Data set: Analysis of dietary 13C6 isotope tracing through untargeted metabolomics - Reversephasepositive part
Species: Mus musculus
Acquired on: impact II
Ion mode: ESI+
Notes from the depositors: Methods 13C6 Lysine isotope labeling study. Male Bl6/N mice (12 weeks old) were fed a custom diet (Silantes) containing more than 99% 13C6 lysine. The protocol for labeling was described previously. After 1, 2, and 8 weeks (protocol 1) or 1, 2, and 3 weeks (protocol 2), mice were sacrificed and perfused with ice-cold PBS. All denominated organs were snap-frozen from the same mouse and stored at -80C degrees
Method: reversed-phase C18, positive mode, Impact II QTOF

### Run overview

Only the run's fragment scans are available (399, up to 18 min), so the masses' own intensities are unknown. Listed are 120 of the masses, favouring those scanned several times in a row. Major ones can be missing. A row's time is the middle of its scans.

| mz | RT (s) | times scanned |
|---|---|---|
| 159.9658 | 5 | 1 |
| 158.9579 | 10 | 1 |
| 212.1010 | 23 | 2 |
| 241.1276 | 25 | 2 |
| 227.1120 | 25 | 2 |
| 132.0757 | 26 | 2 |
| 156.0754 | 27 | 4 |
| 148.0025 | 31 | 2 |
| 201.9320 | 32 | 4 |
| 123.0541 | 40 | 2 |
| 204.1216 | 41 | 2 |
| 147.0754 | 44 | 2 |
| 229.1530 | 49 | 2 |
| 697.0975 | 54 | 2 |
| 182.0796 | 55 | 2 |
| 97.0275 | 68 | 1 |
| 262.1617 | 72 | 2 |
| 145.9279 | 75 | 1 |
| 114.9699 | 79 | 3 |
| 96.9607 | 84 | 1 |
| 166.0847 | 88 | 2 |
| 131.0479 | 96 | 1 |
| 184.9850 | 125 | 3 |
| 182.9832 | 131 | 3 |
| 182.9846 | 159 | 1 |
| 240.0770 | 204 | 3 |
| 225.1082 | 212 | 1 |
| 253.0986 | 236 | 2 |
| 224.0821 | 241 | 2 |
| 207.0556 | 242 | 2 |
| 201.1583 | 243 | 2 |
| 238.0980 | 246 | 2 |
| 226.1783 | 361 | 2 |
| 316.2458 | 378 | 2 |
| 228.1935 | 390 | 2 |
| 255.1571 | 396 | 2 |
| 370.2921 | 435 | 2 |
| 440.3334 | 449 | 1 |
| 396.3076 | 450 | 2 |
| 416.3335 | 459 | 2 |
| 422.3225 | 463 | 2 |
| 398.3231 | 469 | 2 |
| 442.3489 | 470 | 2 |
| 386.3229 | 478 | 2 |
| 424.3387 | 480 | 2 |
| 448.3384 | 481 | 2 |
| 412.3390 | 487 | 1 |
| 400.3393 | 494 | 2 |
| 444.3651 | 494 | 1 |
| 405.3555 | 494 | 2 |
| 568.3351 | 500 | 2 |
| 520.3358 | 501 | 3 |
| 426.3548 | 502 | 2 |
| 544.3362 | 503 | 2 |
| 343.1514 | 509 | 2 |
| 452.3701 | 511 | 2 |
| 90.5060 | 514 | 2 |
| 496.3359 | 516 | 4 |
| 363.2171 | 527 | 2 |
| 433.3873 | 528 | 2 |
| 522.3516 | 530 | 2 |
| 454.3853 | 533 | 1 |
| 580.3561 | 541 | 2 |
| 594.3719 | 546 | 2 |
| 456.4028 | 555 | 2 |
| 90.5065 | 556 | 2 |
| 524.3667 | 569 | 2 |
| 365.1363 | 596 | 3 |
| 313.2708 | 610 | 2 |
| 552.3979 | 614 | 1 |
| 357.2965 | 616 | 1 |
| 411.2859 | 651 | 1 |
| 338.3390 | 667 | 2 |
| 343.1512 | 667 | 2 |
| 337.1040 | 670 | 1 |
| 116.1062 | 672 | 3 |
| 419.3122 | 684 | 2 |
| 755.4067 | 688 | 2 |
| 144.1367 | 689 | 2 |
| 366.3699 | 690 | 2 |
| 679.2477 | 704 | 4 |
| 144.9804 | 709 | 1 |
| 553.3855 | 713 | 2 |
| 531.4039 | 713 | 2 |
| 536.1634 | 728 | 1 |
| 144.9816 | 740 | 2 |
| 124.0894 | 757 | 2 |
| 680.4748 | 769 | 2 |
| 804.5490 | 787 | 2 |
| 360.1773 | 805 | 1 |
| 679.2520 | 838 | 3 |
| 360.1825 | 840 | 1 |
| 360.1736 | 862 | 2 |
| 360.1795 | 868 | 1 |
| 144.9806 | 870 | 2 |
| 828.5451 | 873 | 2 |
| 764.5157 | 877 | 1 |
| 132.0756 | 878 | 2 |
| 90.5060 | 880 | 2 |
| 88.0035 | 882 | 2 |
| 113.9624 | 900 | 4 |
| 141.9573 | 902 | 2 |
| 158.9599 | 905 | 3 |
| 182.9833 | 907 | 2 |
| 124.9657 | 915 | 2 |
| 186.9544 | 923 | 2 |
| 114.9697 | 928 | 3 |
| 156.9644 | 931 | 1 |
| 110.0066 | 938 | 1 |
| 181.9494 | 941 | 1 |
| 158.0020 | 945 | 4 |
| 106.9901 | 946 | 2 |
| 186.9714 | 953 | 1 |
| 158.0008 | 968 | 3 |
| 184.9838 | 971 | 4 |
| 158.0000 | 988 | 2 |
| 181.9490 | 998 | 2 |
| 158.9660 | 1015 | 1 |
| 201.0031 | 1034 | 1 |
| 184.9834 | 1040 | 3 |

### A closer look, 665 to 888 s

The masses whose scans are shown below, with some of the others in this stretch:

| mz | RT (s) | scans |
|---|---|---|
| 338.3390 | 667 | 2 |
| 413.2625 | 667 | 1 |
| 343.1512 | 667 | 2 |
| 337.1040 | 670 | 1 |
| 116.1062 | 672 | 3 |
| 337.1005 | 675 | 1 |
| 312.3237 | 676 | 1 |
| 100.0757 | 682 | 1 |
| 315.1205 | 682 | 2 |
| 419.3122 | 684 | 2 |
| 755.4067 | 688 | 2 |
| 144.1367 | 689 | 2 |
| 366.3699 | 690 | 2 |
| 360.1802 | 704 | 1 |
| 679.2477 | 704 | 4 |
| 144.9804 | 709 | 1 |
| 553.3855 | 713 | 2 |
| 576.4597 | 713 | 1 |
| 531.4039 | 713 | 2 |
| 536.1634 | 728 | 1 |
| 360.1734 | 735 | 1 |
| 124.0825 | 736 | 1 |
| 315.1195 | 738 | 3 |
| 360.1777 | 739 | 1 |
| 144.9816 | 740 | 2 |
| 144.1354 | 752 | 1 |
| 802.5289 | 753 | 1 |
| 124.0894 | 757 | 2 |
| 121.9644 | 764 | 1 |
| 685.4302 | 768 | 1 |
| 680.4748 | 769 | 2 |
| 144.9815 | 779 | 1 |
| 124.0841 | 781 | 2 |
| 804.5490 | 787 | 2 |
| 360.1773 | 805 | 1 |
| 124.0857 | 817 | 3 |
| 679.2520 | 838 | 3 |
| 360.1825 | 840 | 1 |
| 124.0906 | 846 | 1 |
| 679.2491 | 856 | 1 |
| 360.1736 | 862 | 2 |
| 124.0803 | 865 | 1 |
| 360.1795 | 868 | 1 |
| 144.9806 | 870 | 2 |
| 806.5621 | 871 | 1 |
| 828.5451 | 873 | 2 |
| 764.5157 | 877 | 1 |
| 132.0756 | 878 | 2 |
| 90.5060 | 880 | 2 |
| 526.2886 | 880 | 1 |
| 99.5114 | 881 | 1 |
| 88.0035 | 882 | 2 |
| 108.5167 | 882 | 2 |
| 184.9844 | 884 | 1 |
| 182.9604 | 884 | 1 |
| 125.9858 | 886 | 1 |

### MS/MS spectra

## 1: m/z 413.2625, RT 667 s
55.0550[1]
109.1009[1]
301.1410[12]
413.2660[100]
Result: C24H38NaO4+; most likely C24H38O4 as [M+Na]+. No structure assigned. Confidence 0.77. Likely class: Benzene and substituted derivatives.
Ranked candidates for C24H38O4 [M+Na]+:
- Dioctyl Phthalate, CCCCCCCCOC(=O)c1ccccc1C(=O)OCCCCCCCC (32%)
- Diisooctyl phthalate, CC(C)CCCCCOC(=O)c1ccccc1C(=O)OCCCCCC(C)C (14%)
- other (54%)
Peak formulas, by exact mass:
- 55.0550 C4H7+
- 109.1009 C8H13+
- 301.1410 C16H22NaO4+ (loss of C8H16)
- 413.2660 precursor

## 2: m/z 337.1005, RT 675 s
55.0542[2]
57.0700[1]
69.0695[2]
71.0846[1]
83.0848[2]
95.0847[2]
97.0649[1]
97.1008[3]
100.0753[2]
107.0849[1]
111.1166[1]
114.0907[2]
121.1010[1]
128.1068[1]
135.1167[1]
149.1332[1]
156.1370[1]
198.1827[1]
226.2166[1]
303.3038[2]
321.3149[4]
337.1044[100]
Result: No confident match or formula.

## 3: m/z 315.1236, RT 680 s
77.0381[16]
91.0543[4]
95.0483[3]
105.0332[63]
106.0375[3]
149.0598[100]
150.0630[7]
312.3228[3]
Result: Tentative formulas, best first: C17H20N2O2P+ 0.27.

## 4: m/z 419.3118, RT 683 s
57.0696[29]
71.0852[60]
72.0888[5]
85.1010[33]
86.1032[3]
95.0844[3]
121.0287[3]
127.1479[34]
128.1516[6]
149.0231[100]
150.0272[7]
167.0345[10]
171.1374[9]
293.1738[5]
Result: Likely Diisononyl phthalate, CC(C)CCCCCCOC(=O)c1ccccc1C(=O)OCCCCCCC(C)C or a close isomer (C26H42O4, [M+H]+). Confidence 0.74.
Peak formulas, by exact mass:
- 57.0696 C4H9+
- 71.0852 C5H11+
- 85.1010 C6H13+
- 127.1479 C9H19+
- 149.0231 C8H5O3+
- 171.1374 C10H19O2+
- 293.1738 C17H25O4+ (loss of C9H18)

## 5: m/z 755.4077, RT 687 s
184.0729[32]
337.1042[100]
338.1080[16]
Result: Tentative formulas, best first: C39H64O12P+ 0.24.

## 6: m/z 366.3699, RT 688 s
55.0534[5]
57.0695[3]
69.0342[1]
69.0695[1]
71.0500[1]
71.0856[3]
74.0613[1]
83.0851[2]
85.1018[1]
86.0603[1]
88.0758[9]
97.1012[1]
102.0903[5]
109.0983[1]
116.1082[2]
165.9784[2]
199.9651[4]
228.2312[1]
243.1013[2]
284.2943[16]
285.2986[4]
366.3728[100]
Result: [M+H]+ of C24H47NO; a weak lead is N-cyclohexyloctadecanamide, CCCCCCCCCCCCCCCCCC(=O)NC1CCCCC1 or something close to it. Confidence 0.58.
Peak formulas, by exact mass:
- 55.0534 C4H7+
- 57.0695 C4H9+
- 69.0342 C4H5O+
- 69.0695 C5H9+
- 71.0856 C5H11+
- 83.0851 C6H11+
- 85.1018 C6H13+
- 86.0603 C4H8NO+
- 88.0758 C4H10NO+
- 97.1012 C7H13+
- 102.0903 C5H12NO+
- 228.2312 C14H30NO+ (loss of C10H18)
- 284.2943 C18H38NO+ (loss of C6H10)
- 366.3728 precursor

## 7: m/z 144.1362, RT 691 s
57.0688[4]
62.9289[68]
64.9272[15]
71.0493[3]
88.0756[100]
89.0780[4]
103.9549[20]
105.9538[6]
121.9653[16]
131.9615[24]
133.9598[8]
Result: Precursor loses C4H8 to 88.0756.

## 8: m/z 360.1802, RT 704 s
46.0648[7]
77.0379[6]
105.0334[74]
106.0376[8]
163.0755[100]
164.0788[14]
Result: Unknown.

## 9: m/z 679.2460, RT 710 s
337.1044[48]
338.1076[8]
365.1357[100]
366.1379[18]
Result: Tentative formulas, best first: C38H40NaO10+ 0.46.

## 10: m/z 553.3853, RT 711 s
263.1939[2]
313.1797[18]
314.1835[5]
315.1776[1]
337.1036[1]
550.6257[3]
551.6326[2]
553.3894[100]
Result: Tentative composition C30H58NaO5S+. Confidence 0.71.
Ranked candidates for C30H58O5S [M+Na]+:
- Didodecyl 3,3'-sulphinylbispropionate, CCCCCCCCCCCCOC(=O)CC[S+]([O-])CCC(=O)OCCCCCCCCCCCC (37%)
- other (63%)
Peak formulas, by exact mass:
- 313.1797 C15H30NaO3S+
- 553.3894 precursor

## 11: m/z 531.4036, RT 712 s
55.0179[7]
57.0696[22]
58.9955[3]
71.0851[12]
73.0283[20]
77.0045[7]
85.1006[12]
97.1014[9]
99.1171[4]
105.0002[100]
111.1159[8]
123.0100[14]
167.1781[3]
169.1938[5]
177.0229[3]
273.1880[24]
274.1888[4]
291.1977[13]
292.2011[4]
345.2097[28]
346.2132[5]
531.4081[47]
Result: [M+H]+ of C30H58O5S; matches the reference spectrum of CCCCCCCCCCCCOC(=O)CCSCCC(=O)OCCCCCCC(O)CCCCC. Chain isomers are possible.
Peak formulas, by exact mass:
- 71.0851 C5H11+
- 73.0283 C3H5O2+
- 77.0045 C2H5OS+
- 85.1006 C6H13+
- 97.1014 C7H13+
- 99.1171 C7H15+
- 105.0002 C3H5O2S+
- 111.1159 C8H15+
- 123.0100 C3H7O3S+
- 167.1781 C12H23+
- 169.1938 C12H25+
- 273.1880 C15H29O2S+
- 291.1977 C15H31O3S+
- 345.2097 C18H33O4S+ (loss of C12H26O)
- 531.4081 precursor

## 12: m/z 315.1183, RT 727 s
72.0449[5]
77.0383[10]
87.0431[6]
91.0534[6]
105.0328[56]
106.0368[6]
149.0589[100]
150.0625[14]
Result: Likely Diethylene glycol dibenzoate, O=C(OCCOCCOC(=O)c1ccccc1)c1ccccc1 or a close isomer (C18H18O5, [M+H]+). Confidence 0.87.
Ranked candidates for C18H18O5 [M+H]+:
- Diethylene glycol dibenzoate, O=C(OCCOCCOC(=O)c1ccccc1)c1ccccc1 (41%)
- other (59%)
Peak formulas, by exact mass:
- 77.0383 C6H5+
- 87.0431 C4H7O2+
- 91.0534 C7H7+
- 105.0328 C7H5O+
- 149.0589 C9H9O2+ (loss of C9H10O3)

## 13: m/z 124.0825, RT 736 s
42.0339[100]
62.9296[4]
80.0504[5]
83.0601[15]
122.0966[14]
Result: No confident match or formula.

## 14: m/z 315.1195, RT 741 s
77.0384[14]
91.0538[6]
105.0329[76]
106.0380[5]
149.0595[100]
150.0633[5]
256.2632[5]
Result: Likely Diethylene glycol dibenzoate, O=C(OCCOCCOC(=O)c1ccccc1)c1ccccc1 or a close isomer (C18H18O5, [M+H]+). Confidence 0.87.
Ranked candidates for C18H18O5 [M+H]+:
- Diethylene glycol dibenzoate, O=C(OCCOCCOC(=O)c1ccccc1)c1ccccc1 (41%)
- other (59%)
Peak formulas, by exact mass:
- 77.0384 C6H5+
- 91.0538 C7H7+
- 105.0329 C7H5O+
- 149.0595 C9H9O2+ (loss of C9H10O3)

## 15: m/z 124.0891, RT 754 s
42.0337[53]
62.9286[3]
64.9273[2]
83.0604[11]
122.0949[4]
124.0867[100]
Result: No annotation.

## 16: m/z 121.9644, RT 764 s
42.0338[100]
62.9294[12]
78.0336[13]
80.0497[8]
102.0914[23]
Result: Not annotated.

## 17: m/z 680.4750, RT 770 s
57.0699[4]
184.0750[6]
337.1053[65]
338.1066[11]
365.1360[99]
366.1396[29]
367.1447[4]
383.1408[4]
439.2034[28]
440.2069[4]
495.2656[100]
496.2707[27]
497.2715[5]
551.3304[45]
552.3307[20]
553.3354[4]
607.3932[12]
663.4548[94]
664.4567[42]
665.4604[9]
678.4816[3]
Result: [M+NH4]+ of C42H63O4P, probably Tris(2,4-di-tert-butylphenyl)phosphate, CC(C)(C)c1ccc(OP(=O)(Oc2ccc(C(C)(C)C)cc2C(C)(C)C)Oc2ccc(C(C)(C)C)cc2C(C)(C)C)c(C(C)(C)C)c1.

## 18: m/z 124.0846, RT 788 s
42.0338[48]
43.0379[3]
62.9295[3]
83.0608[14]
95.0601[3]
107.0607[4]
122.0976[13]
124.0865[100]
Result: C6H10N3+; most likely C6H9N3 as [M+H]+. No structure assigned. Confidence 0.88.
Ranked candidates for C6H9N3 [M+H]+:
- 3,3'-Iminobispropanenitrile, N#CCCNCCC#N (49%)
- 2,5-dimethylpyrimidin-4-amine, Cc1ncc(C)c(N)n1 (9%)
- other (42%)
Peak formulas, by exact mass:
- 42.0338 C2H4N+ (loss of C4H6N2)
- 83.0608 C4H7N2+ (loss of C2H3N)
- 95.0601 C5H7N2+ (loss of CH3N)
- 107.0607 C6H7N2+ (loss of NH3)
- 124.0865 precursor

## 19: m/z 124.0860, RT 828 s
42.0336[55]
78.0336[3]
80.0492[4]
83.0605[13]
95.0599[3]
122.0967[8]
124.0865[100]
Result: C6H10N3+; most likely C6H9N3 as [M+H]+. No structure assigned. Confidence 0.82.
Ranked candidates for C6H9N3 [M+H]+:
- 2,4,6-trimethyl-1,3,5-triazine, Cc1nc(C)nc(C)n1 (18%)
- other (82%)
Peak formulas, by exact mass:
- 42.0336 C2H4N+ (loss of C4H6N2)
- 78.0336 C5H4N+ (loss of CH6N2)
- 80.0492 C5H6N+ (loss of CH4N2)
- 83.0605 C4H7N2+ (loss of C2H3N)
- 95.0599 C5H7N2+ (loss of CH3N)
- 124.0865 precursor

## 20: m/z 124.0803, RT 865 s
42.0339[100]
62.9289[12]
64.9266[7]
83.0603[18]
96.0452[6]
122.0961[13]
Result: No confident match or formula.

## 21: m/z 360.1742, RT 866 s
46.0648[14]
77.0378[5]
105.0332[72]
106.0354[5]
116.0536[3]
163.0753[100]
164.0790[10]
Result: Tentative formulas, best first: C21H24F2NO2+ 0.36; C15H26N3O7+ 0.18.

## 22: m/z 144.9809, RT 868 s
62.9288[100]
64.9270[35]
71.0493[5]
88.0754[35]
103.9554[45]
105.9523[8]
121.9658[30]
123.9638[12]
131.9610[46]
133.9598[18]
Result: Likely inorganic or metal-containing ion. Confidence 0.80.

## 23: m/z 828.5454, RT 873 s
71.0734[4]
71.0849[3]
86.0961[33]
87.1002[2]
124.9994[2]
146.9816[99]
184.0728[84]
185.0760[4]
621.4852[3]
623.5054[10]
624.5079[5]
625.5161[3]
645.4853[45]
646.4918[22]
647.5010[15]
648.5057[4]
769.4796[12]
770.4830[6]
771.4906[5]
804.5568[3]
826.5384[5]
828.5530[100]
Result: C46H80NNaO8P+; most likely C46H80NO8P as [M+Na]+. No structure assigned. Confidence 0.82.
Peak formulas, by exact mass:
- 86.0961 C5H12N+
- 146.9816 C2H5NaO4P+
- 771.4906 C43H73NaO8P+ (loss of C3H7N)
- 828.5530 precursor

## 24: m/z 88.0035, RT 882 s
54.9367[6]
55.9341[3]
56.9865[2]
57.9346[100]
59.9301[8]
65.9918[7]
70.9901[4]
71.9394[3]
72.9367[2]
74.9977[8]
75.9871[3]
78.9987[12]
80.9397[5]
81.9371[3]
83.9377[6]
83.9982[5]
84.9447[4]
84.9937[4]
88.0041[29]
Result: Likely inorganic or metal-containing ion. Confidence 0.80.

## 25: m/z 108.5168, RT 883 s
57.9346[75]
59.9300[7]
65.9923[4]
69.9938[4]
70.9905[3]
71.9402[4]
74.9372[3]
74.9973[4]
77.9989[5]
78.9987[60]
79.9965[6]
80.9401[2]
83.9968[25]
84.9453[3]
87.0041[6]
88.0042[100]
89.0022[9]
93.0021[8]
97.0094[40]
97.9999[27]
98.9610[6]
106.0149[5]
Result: Likely inorganic or metal-containing ion. This scan alone may not settle the call. Confidence 0.71.

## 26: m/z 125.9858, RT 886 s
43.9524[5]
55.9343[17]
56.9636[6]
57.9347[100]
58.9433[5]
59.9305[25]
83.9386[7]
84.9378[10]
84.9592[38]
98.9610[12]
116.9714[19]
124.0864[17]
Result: Likely inorganic or metal-containing ion. Confidence 0.80.

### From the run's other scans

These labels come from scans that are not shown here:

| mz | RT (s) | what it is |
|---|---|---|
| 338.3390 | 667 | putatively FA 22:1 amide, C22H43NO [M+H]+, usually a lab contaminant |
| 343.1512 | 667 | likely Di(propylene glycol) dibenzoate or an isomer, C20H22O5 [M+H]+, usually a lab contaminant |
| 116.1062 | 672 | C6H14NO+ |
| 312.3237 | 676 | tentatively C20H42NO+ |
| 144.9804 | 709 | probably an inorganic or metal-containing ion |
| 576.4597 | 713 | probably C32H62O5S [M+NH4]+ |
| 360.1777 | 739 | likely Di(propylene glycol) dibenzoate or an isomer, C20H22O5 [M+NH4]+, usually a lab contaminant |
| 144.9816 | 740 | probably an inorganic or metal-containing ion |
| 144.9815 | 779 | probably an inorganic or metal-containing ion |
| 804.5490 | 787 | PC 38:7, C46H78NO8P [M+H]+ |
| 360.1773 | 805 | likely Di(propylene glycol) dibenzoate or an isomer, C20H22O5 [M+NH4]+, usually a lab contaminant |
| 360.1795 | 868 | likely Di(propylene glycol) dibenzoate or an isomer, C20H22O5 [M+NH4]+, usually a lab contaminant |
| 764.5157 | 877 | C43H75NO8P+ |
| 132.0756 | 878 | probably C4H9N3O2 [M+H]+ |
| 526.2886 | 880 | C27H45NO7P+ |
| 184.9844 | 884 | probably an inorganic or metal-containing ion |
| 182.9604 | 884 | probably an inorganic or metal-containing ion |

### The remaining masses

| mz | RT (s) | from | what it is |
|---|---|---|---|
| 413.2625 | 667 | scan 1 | probably C24H38O4 [M+Na]+ |
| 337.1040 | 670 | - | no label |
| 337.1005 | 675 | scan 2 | no label |
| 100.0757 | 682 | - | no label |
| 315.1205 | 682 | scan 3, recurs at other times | no label (perhaps background, or a peak's tail) |
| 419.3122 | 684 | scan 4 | likely Diisononyl phthalate or an isomer, C26H42O4 [M+H]+, usually a lab contaminant |
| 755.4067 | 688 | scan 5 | no label |
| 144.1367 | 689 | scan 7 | no label |
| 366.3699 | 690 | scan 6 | tentatively N-cyclohexyloctadecanamide or an isomer, C24H47NO [M+H]+, usually a lab contaminant |
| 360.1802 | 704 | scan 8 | no label |
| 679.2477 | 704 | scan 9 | no label |
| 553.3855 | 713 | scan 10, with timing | probably [M+Na]+ of the molecule that gives 531.4039 (putatively CCCCCCCCCCCCOC(=O)CCSCCC(=O)OCCCCCCC(O)CCCCC or an isomer), usually a lab contaminant |
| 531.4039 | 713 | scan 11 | putatively CCCCCCCCCCCCOC(=O)CCSCCC(=O)OCCCCCCC(O)CCCCC or an isomer, C30H58O5S [M+H]+, usually a lab contaminant |
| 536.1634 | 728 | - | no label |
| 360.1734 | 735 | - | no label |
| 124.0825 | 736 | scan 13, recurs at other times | no label (perhaps background, or a peak's tail) |
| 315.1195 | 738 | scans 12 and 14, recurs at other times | likely Diethylene glycol dibenzoate or an isomer, C18H18O5 [M+H]+, usually a lab contaminant (perhaps background, or a peak's tail) |
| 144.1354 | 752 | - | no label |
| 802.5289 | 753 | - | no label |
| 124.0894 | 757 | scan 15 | no label |
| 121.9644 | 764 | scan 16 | no label |
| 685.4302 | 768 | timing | probably [M+Na]+ of the molecule that gives 680.4748 (likely Tris(2,4-di-tert-butylphenyl)phosphate), usually a lab contaminant |
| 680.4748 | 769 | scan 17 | likely Tris(2,4-di-tert-butylphenyl)phosphate, C42H63O4P [M+NH4]+, usually a lab contaminant |
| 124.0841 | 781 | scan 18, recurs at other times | probably C6H9N3 [M+H]+ (perhaps background, or a peak's tail) |
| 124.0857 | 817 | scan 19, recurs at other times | probably C6H9N3 [M+H]+ (perhaps background, or a peak's tail) |
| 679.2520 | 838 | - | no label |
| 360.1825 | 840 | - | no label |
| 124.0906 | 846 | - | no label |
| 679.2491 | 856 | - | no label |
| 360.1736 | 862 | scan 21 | no label |
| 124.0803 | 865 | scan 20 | no label |
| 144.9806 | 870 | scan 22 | probably an inorganic or metal-containing ion |
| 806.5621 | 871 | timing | probably [M+H]+ of the molecule that gives 828.5451 (C46H80NO8P) |
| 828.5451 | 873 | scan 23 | probably C46H80NO8P [M+Na]+ |
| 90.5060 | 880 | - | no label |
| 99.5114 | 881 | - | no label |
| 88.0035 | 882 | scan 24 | probably an inorganic or metal-containing ion |
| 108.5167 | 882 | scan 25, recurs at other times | probably an inorganic or metal-containing ion (perhaps background, or a peak's tail) |
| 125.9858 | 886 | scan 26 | probably an inorganic or metal-containing ion |

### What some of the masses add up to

- At 713 s, 2 masses probably come from one molecule, putatively CCCCCCCCCCCCOC(=O)CCSCCC(=O)OCCCCCCC(O)CCCCC or an isomer (C30H58O5S), usually a lab contaminant: 531.4039 [M+H]+ and 553.3855 [M+Na]+.
- At 769 s, 2 masses probably come from one molecule, likely Tris(2,4-di-tert-butylphenyl)phosphate (C42H63O4P), usually a lab contaminant: 680.4748 [M+NH4]+ and 685.4302 [M+Na]+.
- At 873 s, 2 masses probably come from one molecule, C46H80NO8P: 828.5451 [M+Na]+ and 806.5621 [M+H]+.